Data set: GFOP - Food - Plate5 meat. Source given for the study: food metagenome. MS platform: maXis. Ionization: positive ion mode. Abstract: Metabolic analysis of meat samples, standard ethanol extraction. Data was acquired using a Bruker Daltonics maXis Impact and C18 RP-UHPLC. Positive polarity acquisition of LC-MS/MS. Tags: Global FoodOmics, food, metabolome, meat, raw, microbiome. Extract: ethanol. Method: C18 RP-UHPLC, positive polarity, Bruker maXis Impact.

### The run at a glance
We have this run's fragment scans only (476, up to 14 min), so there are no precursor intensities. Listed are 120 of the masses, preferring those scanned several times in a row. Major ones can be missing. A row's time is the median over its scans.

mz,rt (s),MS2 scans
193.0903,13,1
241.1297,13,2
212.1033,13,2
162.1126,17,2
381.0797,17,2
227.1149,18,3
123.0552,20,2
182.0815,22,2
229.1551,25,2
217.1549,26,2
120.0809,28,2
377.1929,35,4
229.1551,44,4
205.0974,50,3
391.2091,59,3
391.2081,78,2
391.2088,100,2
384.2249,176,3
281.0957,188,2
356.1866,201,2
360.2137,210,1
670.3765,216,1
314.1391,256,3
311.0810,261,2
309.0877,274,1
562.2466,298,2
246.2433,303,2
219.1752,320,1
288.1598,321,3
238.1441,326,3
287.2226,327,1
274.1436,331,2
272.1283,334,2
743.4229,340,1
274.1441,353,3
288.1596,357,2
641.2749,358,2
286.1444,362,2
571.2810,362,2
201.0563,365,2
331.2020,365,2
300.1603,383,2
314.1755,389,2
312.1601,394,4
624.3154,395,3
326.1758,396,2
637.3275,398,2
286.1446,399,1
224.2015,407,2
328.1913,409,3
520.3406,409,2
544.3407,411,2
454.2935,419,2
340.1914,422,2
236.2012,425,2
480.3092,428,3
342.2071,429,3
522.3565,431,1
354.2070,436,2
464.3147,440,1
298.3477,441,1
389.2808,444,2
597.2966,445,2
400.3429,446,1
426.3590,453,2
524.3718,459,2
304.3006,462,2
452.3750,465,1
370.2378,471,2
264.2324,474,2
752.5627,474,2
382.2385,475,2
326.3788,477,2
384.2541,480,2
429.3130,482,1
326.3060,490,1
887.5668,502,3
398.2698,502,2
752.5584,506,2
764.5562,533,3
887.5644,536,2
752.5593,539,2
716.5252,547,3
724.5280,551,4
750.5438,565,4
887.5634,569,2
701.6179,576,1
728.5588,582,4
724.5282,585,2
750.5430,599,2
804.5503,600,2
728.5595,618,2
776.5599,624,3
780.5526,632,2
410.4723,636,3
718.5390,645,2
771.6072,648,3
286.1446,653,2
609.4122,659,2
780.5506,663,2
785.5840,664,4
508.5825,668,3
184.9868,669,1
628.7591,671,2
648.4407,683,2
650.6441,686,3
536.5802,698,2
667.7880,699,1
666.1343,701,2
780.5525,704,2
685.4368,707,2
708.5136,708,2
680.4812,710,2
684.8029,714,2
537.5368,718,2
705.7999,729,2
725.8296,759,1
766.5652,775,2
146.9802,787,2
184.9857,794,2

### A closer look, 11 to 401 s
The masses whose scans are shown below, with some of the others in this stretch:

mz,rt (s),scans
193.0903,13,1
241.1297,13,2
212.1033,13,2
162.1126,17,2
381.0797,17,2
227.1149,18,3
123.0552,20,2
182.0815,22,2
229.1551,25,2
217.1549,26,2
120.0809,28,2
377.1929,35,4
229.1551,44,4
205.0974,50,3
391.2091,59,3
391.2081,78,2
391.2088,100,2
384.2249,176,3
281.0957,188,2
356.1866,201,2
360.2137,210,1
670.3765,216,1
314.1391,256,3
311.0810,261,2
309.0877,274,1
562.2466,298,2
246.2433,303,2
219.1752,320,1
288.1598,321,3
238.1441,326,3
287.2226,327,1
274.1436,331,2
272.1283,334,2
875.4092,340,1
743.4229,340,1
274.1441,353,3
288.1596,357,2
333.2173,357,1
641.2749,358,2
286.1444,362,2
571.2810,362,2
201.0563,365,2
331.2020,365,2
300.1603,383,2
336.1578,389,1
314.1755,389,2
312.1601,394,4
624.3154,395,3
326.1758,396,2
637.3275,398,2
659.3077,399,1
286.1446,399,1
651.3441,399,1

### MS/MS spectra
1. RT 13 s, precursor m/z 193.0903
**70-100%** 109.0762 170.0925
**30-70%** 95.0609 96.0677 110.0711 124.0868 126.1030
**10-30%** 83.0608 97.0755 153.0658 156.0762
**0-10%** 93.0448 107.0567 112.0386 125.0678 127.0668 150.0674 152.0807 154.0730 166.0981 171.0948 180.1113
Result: Unknown.

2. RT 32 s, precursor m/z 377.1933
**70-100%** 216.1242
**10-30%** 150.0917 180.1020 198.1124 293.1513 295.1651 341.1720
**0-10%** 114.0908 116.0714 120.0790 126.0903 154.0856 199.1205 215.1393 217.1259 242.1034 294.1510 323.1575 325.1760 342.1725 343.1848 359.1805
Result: Peaks explained: 295.1651 C15H23N2O4+, 216.1242 C10H18NO4+, 198.1124 C10H16NO3+, 150.0917 C9H12NO+. Likely formula C16H28N2O8 ([M+H]+, ion C16H29N2O8+). Estimated probability 0.94. Likely class: Carboxylic acids and derivatives.

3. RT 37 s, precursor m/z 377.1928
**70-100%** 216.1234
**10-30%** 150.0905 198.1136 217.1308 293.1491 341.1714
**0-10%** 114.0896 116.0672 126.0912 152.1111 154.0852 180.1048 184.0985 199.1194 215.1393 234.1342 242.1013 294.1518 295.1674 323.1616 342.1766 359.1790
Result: Assigned ions: 341.1714 C16H25N2O6+, 293.1491 C15H21N2O4+, 216.1234 C10H18NO4+. Likely formula C16H28N2O8 ([M+H]+, ion C16H29N2O8+). Estimated probability 1.00. Likely class: Carboxylic acids and derivatives.
Candidates for C16H28N2O8 [M+H]+, with the chance of each:
  0.14 CC(C)C(NCC(=O)C(O)C(O)C(O)CO)C(=O)N1CCCC1C(=O)O (in silico)
  0.86 not listed

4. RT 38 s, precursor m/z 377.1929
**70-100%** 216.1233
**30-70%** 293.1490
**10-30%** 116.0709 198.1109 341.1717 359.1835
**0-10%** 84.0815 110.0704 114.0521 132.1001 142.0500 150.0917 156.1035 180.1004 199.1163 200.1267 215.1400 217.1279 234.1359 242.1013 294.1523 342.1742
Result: Fragment formulas: 341.1717 C16H25N2O6+, 293.1490 C15H21N2O4+, 216.1233 C10H18NO4+, 215.1400 C10H19N2O3+, 150.0917 C9H12NO+, 116.0709 C5H10NO2+. Likely formula C16H28N2O8 ([M+H]+, ion C16H29N2O8+). Estimated probability 0.99. Likely class: Carboxylic acids and derivatives.
Candidates for C16H28N2O8 [M+H]+, with the chance of each:
  0.14 CC(C)C(NCC(=O)C(O)C(O)C(O)CO)C(=O)N1CCCC1C(=O)O (in silico)
  0.86 not listed

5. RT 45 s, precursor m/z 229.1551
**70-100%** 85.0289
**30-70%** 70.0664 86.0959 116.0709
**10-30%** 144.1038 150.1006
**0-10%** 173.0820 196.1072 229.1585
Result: Assigned product ions: 116.0709 C5H10NO2+, 86.0959 C5H12N+, 85.0289 C4H5O2+. Composition C11H21N2O3+; not identified further. Estimated probability 0.98.

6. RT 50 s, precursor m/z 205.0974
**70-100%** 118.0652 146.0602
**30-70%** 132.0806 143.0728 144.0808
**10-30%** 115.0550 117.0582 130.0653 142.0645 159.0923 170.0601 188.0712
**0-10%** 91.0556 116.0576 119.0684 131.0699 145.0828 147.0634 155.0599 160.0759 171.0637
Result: Fragments: 146.0602 C9H8NO+, 144.0808 C10H10N+, 132.0806 C9H10N+, 118.0652 C8H8N+. C11H12N2O2, seen as [M+H]+. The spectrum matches Tryptophan, NC(Cc1c[nH]c2ccccc12)C(=O)O (MSI level 2). Class: Indoles and derivatives.

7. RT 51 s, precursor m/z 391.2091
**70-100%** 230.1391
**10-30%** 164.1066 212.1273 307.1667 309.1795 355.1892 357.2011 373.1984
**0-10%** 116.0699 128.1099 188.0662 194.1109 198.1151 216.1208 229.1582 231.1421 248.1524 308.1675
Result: Likely formula C17H30N2O8 ([M+H]+, ion C17H31N2O8+). Estimated probability 0.94. Likely class: Carboxylic acids and derivatives.
Candidates for C17H30N2O8 [M+H]+, with the chance of each:
  0.12 CC(C)CC(NCC(=O)C(O)C(O)C(O)CO)C(=O)N1CCCC1C(=O)O (in silico)
  0.04 CCC(C)C(NCC(=O)C(O)C(O)C(O)CO)C(=O)N1CCCC1C(=O)O (in silico)
  0.84 not listed

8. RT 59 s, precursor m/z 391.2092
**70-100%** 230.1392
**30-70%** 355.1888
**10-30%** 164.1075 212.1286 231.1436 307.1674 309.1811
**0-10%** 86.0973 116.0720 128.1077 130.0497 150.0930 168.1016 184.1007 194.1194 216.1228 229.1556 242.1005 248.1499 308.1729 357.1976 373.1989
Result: Peaks explained: 309.1811 C16H25N2O4+, 230.1392 C11H20NO4+, 212.1286 C11H18NO3+. Likely formula C17H30N2O8 ([M+H]+, ion C17H31N2O8+). Estimated probability 0.93. Likely class: Carboxylic acids and derivatives.
Candidates for C17H30N2O8 [M+H]+, with the chance of each:
  0.17 CC(C)CC(NCC(=O)C(O)C(O)C(O)CO)C(=O)N1CCCC1C(=O)O (in silico)
  0.03 CCC(C)C(NCC(=O)C(O)C(O)C(O)CO)C(=O)N1CCCC1C(=O)O (in silico)
  0.80 not listed

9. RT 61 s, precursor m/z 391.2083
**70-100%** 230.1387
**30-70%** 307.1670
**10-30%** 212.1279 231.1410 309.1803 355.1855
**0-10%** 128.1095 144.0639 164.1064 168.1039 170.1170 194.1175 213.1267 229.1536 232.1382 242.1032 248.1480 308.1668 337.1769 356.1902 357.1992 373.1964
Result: Likely formula C17H30N2O8 ([M+H]+, ion C17H31N2O8+). Estimated probability 0.94. Likely class: Carboxylic acids and derivatives.
Candidates for C17H30N2O8 [M+H]+, with the chance of each:
  0.17 CC(C)CC(NCC(=O)C(O)C(O)C(O)CO)C(=O)N1CCCC1C(=O)O (in silico)
  0.03 CCC(C)C(NCC(=O)C(O)C(O)C(O)CO)C(=O)N1CCCC1C(=O)O (in silico)
  0.80 not listed

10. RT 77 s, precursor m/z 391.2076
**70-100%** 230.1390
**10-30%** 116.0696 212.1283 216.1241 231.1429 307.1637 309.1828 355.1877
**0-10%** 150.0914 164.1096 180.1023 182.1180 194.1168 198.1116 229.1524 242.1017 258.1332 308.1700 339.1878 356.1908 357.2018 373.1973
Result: Likely formula C17H30N2O8 ([M+H]+, ion C17H31N2O8+). Estimated probability 0.92. Likely class: Carboxylic acids and derivatives.
Candidates for C17H30N2O8 [M+H]+, with the chance of each:
  0.17 CC(C)CC(NCC(=O)C(O)C(O)C(O)CO)C(=O)N1CCCC1C(=O)O (in silico)
  0.03 CCC(C)C(NCC(=O)C(O)C(O)C(O)CO)C(=O)N1CCCC1C(=O)O (in silico)
  0.80 not listed

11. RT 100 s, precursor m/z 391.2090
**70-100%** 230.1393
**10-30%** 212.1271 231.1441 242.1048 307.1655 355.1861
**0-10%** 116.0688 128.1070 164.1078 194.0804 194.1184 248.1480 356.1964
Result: Peaks explained: 355.1861 C17H27N2O6+, 307.1655 C16H23N2O4+, 230.1393 C11H20NO4+, 194.0804 C10H12NO3+, 164.1078 C10H14NO+, 128.1070 C7H14NO+. Likely formula C17H30N2O8 ([M+H]+, ion C17H31N2O8+). Estimated probability 0.92.
Candidates for C17H30N2O8 [M+H]+, with the chance of each:
  0.17 CC(C)CC(NCC(=O)C(O)C(O)C(O)CO)C(=O)N1CCCC1C(=O)O (in silico)
  0.03 CCC(C)C(NCC(=O)C(O)C(O)C(O)CO)C(=O)N1CCCC1C(=O)O (in silico)
  0.80 not listed

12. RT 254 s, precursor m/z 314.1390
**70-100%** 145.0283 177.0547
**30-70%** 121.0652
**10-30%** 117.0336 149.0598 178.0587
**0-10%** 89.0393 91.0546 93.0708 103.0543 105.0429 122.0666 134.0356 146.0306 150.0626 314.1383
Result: Fragment formulas: 177.0547 C10H9O3+, 145.0283 C9H5O2+. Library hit: feruloyltyramine; C18H19NO4; [M+H]+; COc1cc(C=CC(=O)NCCc2ccc(O)cc2)ccc1O.

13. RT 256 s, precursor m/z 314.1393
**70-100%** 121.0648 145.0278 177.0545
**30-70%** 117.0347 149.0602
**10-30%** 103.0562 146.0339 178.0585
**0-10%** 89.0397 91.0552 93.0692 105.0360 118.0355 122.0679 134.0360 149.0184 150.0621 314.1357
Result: C18H19NO4, seen as [M+H]+. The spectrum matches feruloyltyramine, COc1cc(C=CC(=O)NCCc2ccc(O)cc2)ccc1O (MSI level 2). Class: Benzenoids > Phenols.

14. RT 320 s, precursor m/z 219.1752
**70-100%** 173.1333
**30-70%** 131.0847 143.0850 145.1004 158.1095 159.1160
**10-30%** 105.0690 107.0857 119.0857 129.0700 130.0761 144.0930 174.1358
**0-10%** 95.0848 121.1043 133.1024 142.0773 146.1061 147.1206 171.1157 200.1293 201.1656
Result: Neutral losses: C2H6O to 173.1333. By mass alone: 119.0857 C9H11+, 107.0857 C8H11+.

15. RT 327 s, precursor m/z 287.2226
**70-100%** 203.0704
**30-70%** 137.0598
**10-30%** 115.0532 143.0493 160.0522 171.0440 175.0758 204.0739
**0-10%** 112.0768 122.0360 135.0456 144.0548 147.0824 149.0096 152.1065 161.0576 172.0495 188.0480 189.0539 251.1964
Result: Composition C16H31O4+; not identified further. Some main peaks are unassigned, so the spectrum may be mixed.

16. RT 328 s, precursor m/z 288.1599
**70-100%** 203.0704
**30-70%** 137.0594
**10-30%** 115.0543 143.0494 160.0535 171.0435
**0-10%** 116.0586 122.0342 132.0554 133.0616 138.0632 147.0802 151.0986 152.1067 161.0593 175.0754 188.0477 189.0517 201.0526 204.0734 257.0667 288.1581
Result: Assigned product ions: 203.0704 C12H11O3+, 171.0435 C11H7O2+, 137.0594 C8H9O2+, 115.0543 C9H7+. Composition C17H22NO3+; not identified further. Estimated probability 1.00. Likely class: Phenols.

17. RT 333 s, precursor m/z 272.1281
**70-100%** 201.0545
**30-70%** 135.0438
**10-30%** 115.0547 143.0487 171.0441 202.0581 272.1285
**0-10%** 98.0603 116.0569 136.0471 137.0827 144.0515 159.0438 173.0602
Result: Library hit: Piperyline; C16H17NO3; [M+H]+; O=C(C=CC=Cc1ccc2c(c1)OCO2)N1CCCC1. Class: Organoheterocyclic compounds > Benzodioxoles.

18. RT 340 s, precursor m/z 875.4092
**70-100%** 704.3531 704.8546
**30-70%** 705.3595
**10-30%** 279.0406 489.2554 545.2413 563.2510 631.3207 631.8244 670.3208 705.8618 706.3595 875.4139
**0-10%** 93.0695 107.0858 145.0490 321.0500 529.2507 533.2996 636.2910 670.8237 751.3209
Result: By mass alone: 107.0858 C8H11+, 93.0695 C7H9+.

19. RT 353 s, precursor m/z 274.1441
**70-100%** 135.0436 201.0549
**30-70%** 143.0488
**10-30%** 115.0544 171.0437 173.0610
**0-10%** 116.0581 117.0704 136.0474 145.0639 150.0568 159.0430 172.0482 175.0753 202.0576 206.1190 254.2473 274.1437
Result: [M+H]+ of Piperlonguminine (C16H19NO3); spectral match. CC(C)CNC(=O)C=CC=Cc1ccc2c(c1)OCO2

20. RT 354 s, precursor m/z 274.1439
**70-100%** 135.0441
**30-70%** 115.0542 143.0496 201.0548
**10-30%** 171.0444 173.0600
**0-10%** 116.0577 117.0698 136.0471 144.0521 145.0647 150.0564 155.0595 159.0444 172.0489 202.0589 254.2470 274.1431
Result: Assigned ions: 201.0548 C12H9O3+, 143.0496 C10H7O+, 135.0441 C8H7O2+. Piperlonguminine, C16H19NO3, [M+H]+, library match (level 2). SMILES C(C=Cc1ccc2c(c1)OCO2)=CC(=O)NCC(C)C

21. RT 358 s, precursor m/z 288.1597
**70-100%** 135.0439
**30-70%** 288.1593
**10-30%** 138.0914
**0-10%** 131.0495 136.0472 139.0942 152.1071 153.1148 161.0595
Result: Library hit: Piperanine; C17H21NO3; [M+H]+; C1CCCN(C(=O)C=CCCc2ccc3c(c2)OCO3)C1.

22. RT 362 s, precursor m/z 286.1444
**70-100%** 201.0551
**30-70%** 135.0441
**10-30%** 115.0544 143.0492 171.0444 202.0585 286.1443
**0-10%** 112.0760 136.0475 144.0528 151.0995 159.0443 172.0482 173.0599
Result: The precursor loses C5H11N (piperidine) to 201.0551. Level 2: Piperine | C17H19NO3 | [M+H]+ | O=C(C=CC=Cc1ccc2c(c1)OCO2)N1CCCCC1

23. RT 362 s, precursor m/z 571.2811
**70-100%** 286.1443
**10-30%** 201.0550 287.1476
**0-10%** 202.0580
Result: Comes out with scan 22, and the two masses fit one molecule, C17H19NO3, as [M+H]+ there and [2M+H]+ here. That would make the ion C34H39N2O6+.

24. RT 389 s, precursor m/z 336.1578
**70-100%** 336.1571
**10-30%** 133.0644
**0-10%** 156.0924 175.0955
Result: Best ion formula, uncertain: C19H23NNaO3+. Estimated probability 0.55.
Candidates for C19H23NO3 [M+Na]+, with the chance of each:
  0.27 Armepavine, COc1cc2c(cc1OC)C(Cc1ccc(O)cc1)N(C)CC2
  0.73 not listed

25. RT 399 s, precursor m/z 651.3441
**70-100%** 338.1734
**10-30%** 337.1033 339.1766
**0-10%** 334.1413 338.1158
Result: [2M+H]+ of C20H23NO3; best candidate, uncertain: O=C(C=CC=CCCC=Cc1ccc2c(c1)OCO2)N1CCCC1. Estimated probability 0.63. Likely class: Benzodioxoles. This ion alone may not settle the call.

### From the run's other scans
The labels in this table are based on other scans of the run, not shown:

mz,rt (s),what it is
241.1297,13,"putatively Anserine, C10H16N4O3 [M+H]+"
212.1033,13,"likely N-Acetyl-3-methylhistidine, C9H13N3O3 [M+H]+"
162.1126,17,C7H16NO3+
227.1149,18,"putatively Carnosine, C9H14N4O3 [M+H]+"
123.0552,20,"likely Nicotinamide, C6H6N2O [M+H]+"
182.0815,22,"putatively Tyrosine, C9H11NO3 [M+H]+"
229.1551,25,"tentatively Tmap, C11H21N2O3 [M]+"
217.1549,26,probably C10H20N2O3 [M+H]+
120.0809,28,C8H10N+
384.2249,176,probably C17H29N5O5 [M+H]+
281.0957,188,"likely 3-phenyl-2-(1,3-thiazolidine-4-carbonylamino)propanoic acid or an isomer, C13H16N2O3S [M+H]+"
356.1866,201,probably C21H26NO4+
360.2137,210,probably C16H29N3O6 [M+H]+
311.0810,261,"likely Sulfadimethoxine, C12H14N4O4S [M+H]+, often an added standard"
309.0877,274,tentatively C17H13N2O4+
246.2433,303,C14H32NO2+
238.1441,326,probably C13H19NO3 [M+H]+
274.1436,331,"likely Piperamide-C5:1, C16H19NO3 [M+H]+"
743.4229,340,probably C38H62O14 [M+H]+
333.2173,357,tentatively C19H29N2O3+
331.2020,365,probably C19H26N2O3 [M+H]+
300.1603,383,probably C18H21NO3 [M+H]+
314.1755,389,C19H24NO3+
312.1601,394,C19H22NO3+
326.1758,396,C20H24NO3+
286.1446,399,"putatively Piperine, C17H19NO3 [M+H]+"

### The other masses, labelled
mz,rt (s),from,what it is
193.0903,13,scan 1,unassigned
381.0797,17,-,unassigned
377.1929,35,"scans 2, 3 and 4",probably C16H28N2O8 [M+H]+
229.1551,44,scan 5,C11H21N2O3+
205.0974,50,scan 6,"putatively Tryptophan, C11H12N2O2 [M+H]+"
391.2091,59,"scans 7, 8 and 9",probably C17H30N2O8 [M+H]+
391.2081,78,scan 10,probably C17H30N2O8 [M+H]+
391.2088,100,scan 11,probably C17H30N2O8 [M+H]+
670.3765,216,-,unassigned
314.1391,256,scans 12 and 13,"putatively feruloyltyramine, C18H19NO4 [M+H]+"
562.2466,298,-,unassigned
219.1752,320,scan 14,unassigned
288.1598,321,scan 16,C17H22NO3+
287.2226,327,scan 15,probably C16H31O4+ (the spectrum may be mixed)
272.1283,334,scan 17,"putatively Piperyline, C16H17NO3 [M+H]+"
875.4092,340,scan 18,unassigned
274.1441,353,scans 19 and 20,"putatively Piperlonguminine, C16H19NO3 [M+H]+"
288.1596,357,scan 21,"putatively Piperanine, C17H21NO3 [M+H]+"
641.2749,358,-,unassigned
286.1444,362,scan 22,"putatively Piperine, C17H19NO3 [M+H]+"
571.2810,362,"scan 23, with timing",probably [2M+H]+ of the molecule that gives 286.1444 (putatively Piperine)
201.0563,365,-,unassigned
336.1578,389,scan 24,tentatively C19H23NNaO3+
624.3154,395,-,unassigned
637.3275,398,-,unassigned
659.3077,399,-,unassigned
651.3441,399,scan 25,"tentatively O=C(C=CC=CCCC=Cc1ccc2c(c1)OCO2)N1CCCC1, C20H23NO3 [2M+H]+"

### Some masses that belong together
- At 362 s, 2 masses probably come from one molecule, putatively Piperine (C17H19NO3): 286.1444 [M+H]+ and 571.2810 [2M+H]+.